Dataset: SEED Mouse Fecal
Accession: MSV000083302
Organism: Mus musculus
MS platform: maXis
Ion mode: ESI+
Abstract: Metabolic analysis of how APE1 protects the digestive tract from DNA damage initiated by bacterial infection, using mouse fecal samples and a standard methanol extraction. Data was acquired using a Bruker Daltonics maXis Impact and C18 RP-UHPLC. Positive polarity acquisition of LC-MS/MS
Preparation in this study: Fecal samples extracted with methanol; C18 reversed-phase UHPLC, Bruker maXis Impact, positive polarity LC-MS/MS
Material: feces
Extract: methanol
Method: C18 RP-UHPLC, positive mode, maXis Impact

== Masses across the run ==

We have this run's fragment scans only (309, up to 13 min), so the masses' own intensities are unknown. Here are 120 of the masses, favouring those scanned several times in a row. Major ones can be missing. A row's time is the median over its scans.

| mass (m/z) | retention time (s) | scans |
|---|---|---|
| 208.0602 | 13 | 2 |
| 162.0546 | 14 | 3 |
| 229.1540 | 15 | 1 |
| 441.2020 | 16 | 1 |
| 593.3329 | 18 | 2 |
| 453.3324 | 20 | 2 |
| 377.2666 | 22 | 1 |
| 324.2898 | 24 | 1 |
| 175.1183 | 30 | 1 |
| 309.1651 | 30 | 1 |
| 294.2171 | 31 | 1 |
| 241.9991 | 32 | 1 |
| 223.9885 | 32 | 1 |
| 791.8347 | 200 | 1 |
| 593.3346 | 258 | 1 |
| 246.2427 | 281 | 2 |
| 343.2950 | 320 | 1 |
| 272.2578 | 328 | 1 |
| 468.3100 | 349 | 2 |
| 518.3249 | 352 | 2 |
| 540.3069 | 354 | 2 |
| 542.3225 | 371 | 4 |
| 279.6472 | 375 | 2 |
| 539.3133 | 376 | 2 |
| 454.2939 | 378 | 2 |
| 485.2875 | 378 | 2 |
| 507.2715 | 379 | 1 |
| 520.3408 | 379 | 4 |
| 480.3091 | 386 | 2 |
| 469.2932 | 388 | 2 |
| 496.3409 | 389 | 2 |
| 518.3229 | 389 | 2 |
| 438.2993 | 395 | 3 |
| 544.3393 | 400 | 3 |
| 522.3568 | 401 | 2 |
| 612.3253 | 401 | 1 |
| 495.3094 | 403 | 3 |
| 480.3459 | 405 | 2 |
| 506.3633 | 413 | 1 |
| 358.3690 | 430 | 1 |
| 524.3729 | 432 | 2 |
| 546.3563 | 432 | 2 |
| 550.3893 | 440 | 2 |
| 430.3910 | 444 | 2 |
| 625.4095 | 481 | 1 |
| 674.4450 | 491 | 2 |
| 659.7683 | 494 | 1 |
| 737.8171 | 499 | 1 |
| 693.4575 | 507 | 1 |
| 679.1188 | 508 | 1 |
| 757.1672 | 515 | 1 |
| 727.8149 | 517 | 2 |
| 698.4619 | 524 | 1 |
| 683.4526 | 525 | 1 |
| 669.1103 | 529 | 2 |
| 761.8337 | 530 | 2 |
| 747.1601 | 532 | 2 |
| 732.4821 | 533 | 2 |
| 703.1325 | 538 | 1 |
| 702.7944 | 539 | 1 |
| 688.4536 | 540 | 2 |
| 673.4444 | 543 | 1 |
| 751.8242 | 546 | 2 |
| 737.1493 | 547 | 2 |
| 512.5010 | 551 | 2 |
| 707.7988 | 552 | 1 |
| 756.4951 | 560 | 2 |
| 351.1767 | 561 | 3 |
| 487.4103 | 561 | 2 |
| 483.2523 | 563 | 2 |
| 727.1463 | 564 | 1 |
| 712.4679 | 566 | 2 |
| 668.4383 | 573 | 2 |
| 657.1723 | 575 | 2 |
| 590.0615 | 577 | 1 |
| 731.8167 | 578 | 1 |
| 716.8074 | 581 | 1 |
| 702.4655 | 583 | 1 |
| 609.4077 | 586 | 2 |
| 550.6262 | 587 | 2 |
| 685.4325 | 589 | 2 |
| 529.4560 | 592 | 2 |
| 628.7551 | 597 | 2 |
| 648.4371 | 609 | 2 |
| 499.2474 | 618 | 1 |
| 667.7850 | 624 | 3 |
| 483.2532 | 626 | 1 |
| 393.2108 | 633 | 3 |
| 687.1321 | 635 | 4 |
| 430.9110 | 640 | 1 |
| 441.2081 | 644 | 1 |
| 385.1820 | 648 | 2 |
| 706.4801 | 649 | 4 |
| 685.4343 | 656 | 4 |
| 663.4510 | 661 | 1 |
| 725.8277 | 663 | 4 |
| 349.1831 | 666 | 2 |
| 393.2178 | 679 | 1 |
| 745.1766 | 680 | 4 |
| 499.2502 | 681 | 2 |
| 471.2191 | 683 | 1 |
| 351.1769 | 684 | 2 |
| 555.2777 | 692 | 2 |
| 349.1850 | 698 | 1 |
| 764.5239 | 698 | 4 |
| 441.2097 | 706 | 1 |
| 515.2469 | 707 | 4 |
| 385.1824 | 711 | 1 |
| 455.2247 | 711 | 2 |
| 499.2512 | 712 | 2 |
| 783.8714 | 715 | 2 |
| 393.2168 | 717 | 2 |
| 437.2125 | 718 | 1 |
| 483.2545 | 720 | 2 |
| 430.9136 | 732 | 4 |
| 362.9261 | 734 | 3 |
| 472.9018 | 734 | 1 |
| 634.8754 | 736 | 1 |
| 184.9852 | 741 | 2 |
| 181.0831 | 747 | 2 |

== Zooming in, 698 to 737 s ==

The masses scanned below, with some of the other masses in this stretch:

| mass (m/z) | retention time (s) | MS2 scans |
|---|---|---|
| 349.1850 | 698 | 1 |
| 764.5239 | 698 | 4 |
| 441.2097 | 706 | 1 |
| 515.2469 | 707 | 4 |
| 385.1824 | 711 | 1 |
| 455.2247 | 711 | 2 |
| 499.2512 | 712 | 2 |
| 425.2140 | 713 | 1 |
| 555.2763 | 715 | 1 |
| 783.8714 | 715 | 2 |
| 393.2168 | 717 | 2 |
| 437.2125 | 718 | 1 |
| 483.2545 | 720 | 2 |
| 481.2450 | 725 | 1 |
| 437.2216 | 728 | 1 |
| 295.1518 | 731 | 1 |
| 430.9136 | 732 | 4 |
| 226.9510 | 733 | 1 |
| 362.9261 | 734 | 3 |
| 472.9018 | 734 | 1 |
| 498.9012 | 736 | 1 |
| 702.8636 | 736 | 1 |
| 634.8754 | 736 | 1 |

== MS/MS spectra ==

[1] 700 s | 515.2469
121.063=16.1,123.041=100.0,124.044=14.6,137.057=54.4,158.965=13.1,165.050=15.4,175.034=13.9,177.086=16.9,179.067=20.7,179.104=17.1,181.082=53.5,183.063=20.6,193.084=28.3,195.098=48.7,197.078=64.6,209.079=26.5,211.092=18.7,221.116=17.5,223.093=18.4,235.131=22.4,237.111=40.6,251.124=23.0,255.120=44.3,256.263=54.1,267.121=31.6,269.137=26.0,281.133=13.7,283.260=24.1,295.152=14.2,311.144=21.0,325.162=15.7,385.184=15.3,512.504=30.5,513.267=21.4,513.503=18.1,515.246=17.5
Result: Best ion formula, uncertain: C21H35N6O9+. This spectrum alone may not be enough to confirm it. Estimated probability 0.61.
Assigned peaks: 165.050: C4H9N2O5+ | 283.260: C14H31N6+ | 515.246: C21H35N6O9+ precursor

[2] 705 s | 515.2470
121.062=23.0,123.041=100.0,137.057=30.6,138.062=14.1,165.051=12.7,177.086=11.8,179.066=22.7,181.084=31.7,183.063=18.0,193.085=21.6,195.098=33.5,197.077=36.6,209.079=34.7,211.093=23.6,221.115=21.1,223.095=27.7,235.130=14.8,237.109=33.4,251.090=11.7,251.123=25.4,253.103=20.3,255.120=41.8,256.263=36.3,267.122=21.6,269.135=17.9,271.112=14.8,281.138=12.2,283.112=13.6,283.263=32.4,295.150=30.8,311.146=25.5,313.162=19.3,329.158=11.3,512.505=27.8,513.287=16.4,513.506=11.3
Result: Best ion formula, uncertain: C21H35N6O9+. This spectrum alone may not be enough to confirm it. Estimated probability 0.64.
Assigned peaks: 121.062: C3H9N2O3+ | 165.051: C4H9N2O5+ | 179.066: C5H11N2O5+ | 193.085: C7H9N6O+ | 223.095: C8H11N6O2+ | 251.123: C9H19N2O6+

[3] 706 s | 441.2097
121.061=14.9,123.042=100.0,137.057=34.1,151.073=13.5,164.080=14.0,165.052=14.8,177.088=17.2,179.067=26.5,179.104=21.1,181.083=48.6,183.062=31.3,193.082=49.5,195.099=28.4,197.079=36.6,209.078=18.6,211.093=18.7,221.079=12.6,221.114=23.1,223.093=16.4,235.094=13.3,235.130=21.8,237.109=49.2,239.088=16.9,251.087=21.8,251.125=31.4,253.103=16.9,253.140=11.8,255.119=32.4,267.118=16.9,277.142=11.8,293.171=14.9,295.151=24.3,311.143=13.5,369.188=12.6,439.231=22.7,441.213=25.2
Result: Best ion formula, uncertain: C20H34NaO9+. This scan alone may not settle the call. Estimated probability 0.57.
Assigned peaks: 151.073: C7H12NaO2+ | 165.052: C7H10NaO3+ | 177.088: C9H14NaO2+ | 179.067: C8H12NaO3+ | 179.104: C9H16NaO2+ | 183.062: C7H12NaO4+ | 193.082: C9H14NaO3+ | 211.093: C9H16NaO4+ | 221.079: C10H14NaO4+ | 221.114: C11H18NaO3+ | 223.093: C10H16NaO4+ | 235.094: C11H16NaO4+ | 235.130: C12H20NaO3+ | 239.088: C10H16NaO5+ | 251.125: C12H20NaO4+ | 253.103: C11H18NaO5+ | 253.140: C12H22NaO4+ | 255.119: C11H20NaO5+ | 277.142: C14H22NaO4+ | 293.171: C15H26NaO4+ | 295.151: C14H24NaO5+ | 369.188: C17H30NaO7+ | 441.213: C20H34NaO9+ precursor

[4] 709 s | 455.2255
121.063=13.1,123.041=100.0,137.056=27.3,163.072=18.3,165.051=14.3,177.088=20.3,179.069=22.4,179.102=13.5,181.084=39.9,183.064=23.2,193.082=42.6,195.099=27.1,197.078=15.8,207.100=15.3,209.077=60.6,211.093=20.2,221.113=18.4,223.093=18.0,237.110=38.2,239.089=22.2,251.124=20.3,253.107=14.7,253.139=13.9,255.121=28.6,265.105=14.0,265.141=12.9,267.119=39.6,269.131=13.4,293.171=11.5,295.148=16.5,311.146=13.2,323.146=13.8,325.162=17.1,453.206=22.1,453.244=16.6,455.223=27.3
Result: Likely formula C21H36O9 ([M+Na]+, ion C21H36NaO9+). This scan alone may not settle the call. Estimated probability 0.77.
Assigned peaks: 121.063: C6H10NaO+ | 163.072: C8H12NaO2+ | 177.088: C9H14NaO2+ | 179.069: C8H12NaO3+ | 193.082: C9H14NaO3+ | 207.100: C10H16NaO3+ | 211.093: C9H16NaO4+ | 223.093: C10H16NaO4+ | 239.089: C10H16NaO5+ | 251.124: C12H20NaO4+ | 255.121: C11H20NaO5+ | 265.105: C12H18NaO5+ | 265.141: C13H22NaO4+ | 267.119: C12H20NaO5+ | 293.171: C15H26NaO4+ | 311.146: C14H24NaO6+ | 323.146: C15H24NaO6+ | 325.162: C15H26NaO6+ | 455.223: C21H36NaO9+ precursor

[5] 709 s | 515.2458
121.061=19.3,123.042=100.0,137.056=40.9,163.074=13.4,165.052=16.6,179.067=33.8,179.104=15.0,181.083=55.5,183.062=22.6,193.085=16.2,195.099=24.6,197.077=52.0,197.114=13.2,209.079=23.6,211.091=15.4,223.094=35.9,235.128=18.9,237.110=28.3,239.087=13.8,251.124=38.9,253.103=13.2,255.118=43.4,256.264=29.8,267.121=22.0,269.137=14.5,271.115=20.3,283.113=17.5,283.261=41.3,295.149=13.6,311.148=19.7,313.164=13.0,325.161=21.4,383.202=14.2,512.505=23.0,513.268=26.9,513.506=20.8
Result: Best ion formula, uncertain: C21H35N6O9+. This spectrum alone may not be enough to confirm it. Estimated probability 0.57.
Assigned peaks: 121.061: C3H9N2O3+ | 163.074: C6H7N6+ | 179.104: C7H11N6+ | 235.128: C9H19N2O5+

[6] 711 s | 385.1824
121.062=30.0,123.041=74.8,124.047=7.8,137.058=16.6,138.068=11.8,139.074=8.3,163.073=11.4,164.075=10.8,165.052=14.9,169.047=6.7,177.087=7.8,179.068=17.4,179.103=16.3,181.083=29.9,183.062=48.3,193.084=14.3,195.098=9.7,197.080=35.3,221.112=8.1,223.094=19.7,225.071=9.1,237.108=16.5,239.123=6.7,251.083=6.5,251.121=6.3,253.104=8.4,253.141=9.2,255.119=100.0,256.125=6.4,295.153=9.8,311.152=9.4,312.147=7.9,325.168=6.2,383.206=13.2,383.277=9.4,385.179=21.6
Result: Best ion formula, uncertain: C17H30NaO8+. Estimated probability 0.60.
Assigned peaks: 121.062: C6H10NaO+ | 163.073: C8H12NaO2+ | 165.052: C7H10NaO3+ | 169.047: C6H10NaO4+ | 179.068: C8H12NaO3+ | 183.062: C7H12NaO4+ | 193.084: C9H14NaO3+ | 223.094: C10H16NaO4+ | 253.104: C11H18NaO5+ | 253.141: C12H22NaO4+ | 255.119: C11H20NaO5+ | 311.152: C16H23O6+

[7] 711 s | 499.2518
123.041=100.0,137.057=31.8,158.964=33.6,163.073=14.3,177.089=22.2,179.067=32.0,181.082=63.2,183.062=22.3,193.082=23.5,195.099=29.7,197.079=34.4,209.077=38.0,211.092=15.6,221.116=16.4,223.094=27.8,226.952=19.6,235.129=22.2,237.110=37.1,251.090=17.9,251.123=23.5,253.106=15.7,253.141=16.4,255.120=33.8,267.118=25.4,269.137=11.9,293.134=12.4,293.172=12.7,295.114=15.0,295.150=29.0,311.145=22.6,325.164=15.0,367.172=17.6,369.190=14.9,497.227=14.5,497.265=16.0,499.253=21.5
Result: Best ion formula, uncertain: C23H40NaO10+. This scan alone may not settle the call. Estimated probability 0.70.
Assigned peaks: 163.073: C8H12NaO2+ | 177.089: C9H14NaO2+ | 183.062: C7H12NaO4+ | 223.094: C10H16NaO4+ | 253.141: C12H22NaO4+ | 255.120: C11H20NaO5+ | 267.118: C21H15+ | 293.172: C15H26NaO4+ | 295.114: C13H20NaO6+ | 295.150: C14H24NaO5+ | 311.145: C14H24NaO6+ | 367.172: C17H28NaO7+ | 499.253: C23H40NaO10+ precursor

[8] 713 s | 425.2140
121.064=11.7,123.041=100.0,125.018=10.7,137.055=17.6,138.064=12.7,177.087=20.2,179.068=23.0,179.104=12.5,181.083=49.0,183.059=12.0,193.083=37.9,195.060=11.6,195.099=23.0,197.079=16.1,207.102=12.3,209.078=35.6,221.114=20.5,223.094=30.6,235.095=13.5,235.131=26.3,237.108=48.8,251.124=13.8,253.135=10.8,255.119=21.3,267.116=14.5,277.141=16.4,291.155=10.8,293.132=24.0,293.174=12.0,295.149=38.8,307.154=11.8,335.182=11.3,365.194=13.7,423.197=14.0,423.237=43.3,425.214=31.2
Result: Best ion formula, uncertain: C20H34NaO8+. This scan alone may not settle the call. Estimated probability 0.72.
Assigned peaks: 121.064: C6H10NaO+ | 179.068: C8H12NaO3+ | 179.104: C9H16NaO2+ | 193.083: C9H14NaO3+ | 207.102: C12H15O3+ | 221.114: C11H18NaO3+ | 223.094: C10H16NaO4+ | 235.095: C11H16NaO4+ | 235.131: C12H20NaO3+ | 251.124: C12H20NaO4+ | 255.119: C11H20NaO5+ | 277.141: C14H22NaO4+ | 291.155: C15H24NaO4+ | 293.174: C15H26NaO4+ | 335.182: C17H28NaO5+ | 365.194: C18H30NaO6+ | 425.214: C20H34NaO8+ precursor

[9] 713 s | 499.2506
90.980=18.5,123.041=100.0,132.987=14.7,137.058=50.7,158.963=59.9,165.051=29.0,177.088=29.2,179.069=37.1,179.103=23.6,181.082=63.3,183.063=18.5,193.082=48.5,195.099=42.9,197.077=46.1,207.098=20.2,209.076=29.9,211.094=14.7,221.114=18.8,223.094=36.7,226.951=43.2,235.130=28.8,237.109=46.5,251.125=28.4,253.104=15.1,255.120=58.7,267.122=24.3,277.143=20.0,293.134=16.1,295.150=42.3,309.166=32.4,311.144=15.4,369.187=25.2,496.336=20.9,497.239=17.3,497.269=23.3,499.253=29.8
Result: Best ion formula, uncertain: C23H40NaO10+. This scan alone may not settle the call. Estimated probability 0.67.
Assigned peaks: 90.980: C3NaO2+ | 177.088: C9H14NaO2+ | 179.069: C8H12NaO3+ | 183.063: C7H12NaO4+ | 207.098: C10H16NaO3+ | 211.094: C9H16NaO4+ | 221.114: C11H18NaO3+ | 223.094: C10H16NaO4+ | 235.130: C12H20NaO3+ | 251.125: C12H20NaO4+ | 255.120: C11H20NaO5+ | 277.143: C14H22NaO4+ | 295.150: C14H24NaO5+ | 309.166: C15H26NaO5+ | 369.187: C17H30NaO7+ | 499.253: C23H40NaO10+ precursor

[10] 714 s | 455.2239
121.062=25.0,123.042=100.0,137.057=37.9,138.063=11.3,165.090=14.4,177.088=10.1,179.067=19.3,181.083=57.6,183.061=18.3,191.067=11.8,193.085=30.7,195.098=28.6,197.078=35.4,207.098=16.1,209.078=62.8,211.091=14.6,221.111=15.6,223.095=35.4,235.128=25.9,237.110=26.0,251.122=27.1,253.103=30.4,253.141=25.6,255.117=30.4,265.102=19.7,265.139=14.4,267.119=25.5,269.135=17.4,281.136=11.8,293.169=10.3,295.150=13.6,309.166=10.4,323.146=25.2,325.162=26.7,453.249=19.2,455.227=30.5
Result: Best ion formula, uncertain: C21H36NaO9+. This scan alone may not settle the call. Estimated probability 0.66.
Assigned peaks: 121.062: C6H10NaO+ | 177.088: C9H14NaO2+ | 179.067: C8H12NaO3+ | 207.098: C10H16NaO3+ | 223.095: C10H16NaO4+ | 253.141: C12H22NaO4+ | 265.139: C13H22NaO4+ | 267.119: C12H20NaO5+ | 269.135: C12H22NaO5+ | 281.136: C13H22NaO5+ | 309.166: C15H26NaO5+ | 323.146: C15H24NaO6+ | 325.162: C15H26NaO6+ | 455.227: C21H36NaO9+ precursor

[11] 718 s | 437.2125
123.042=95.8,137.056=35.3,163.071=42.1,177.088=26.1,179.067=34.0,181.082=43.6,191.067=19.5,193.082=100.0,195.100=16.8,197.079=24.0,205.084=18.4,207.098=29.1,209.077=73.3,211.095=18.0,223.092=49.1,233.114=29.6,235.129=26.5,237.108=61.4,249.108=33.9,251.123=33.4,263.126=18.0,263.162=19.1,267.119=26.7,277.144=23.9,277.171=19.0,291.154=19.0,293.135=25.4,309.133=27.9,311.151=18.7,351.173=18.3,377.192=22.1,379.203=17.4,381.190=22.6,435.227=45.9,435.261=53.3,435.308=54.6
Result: Likely formula C21H34O8 ([M+Na]+, ion C21H34NaO8+). This scan alone may not settle the call. Estimated probability 0.72.
Assigned peaks: 177.088: C9H14NaO2+ | 179.067: C8H12NaO3+ | 191.067: C9H12NaO3+ | 205.084: C10H14NaO3+ | 211.095: C9H16NaO4+ | 233.114: C12H18NaO3+ | 235.129: C12H20NaO3+ | 263.126: C13H20NaO4+ | 263.162: C14H24NaO3+ | 267.119: C12H20NaO5+ | 277.144: C16H21O4+ | 293.135: C14H22NaO5+ | 311.151: C16H23O6+ | 377.192: C19H30NaO6+

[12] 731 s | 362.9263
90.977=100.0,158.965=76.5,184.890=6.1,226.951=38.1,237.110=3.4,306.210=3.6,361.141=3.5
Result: Reads as salt cluster ion. Estimated probability 0.80.

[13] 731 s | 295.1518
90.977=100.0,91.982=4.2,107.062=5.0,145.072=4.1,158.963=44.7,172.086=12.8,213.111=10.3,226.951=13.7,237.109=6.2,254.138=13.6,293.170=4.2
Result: Reads as inorganic or metal-containing ion. Estimated probability 0.80.

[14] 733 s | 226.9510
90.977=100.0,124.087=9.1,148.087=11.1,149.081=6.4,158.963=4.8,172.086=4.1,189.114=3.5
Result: Reads as salt cluster ion. Estimated probability 0.97.

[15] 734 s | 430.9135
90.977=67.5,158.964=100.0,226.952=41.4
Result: Reads as salt cluster ion. Estimated probability 0.80.

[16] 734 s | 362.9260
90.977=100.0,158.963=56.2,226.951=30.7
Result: Reads as salt cluster ion. Estimated probability 0.80.

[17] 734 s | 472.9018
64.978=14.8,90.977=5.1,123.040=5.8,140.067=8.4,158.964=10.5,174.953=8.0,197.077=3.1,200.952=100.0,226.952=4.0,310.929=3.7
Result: Reads as inorganic or metal-containing ion. Estimated probability 0.80.

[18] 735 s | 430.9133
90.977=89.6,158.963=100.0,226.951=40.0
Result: Reads as salt cluster ion. Estimated probability 0.80.

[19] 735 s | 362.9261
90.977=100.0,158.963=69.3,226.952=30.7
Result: Reads as salt cluster ion. Estimated probability 0.94.

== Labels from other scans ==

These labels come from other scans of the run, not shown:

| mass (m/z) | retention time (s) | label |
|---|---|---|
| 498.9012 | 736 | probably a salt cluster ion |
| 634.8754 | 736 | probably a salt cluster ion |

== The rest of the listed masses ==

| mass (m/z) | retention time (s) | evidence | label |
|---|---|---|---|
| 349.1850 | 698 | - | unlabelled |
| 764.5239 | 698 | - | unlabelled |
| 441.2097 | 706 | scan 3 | tentatively C20H34NaO9+ |
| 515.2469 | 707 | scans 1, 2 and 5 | tentatively C21H35N6O9+ |
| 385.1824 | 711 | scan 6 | tentatively C17H30NaO8+ |
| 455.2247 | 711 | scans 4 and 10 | probably C21H36O9 [M+Na]+ |
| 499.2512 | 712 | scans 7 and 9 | tentatively C23H40NaO10+ |
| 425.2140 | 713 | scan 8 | tentatively C20H34NaO8+ |
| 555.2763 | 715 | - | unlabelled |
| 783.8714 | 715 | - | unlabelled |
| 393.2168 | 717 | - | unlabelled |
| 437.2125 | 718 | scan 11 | probably C21H34O8 [M+Na]+ |
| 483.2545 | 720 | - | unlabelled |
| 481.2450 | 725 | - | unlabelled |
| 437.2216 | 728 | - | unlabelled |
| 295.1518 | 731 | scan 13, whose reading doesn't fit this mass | unlabelled |
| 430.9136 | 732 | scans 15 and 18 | probably a salt cluster ion |
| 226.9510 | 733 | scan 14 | probably a salt cluster ion |
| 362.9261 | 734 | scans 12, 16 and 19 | probably a salt cluster ion |
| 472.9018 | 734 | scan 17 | probably an inorganic or metal-containing ion |
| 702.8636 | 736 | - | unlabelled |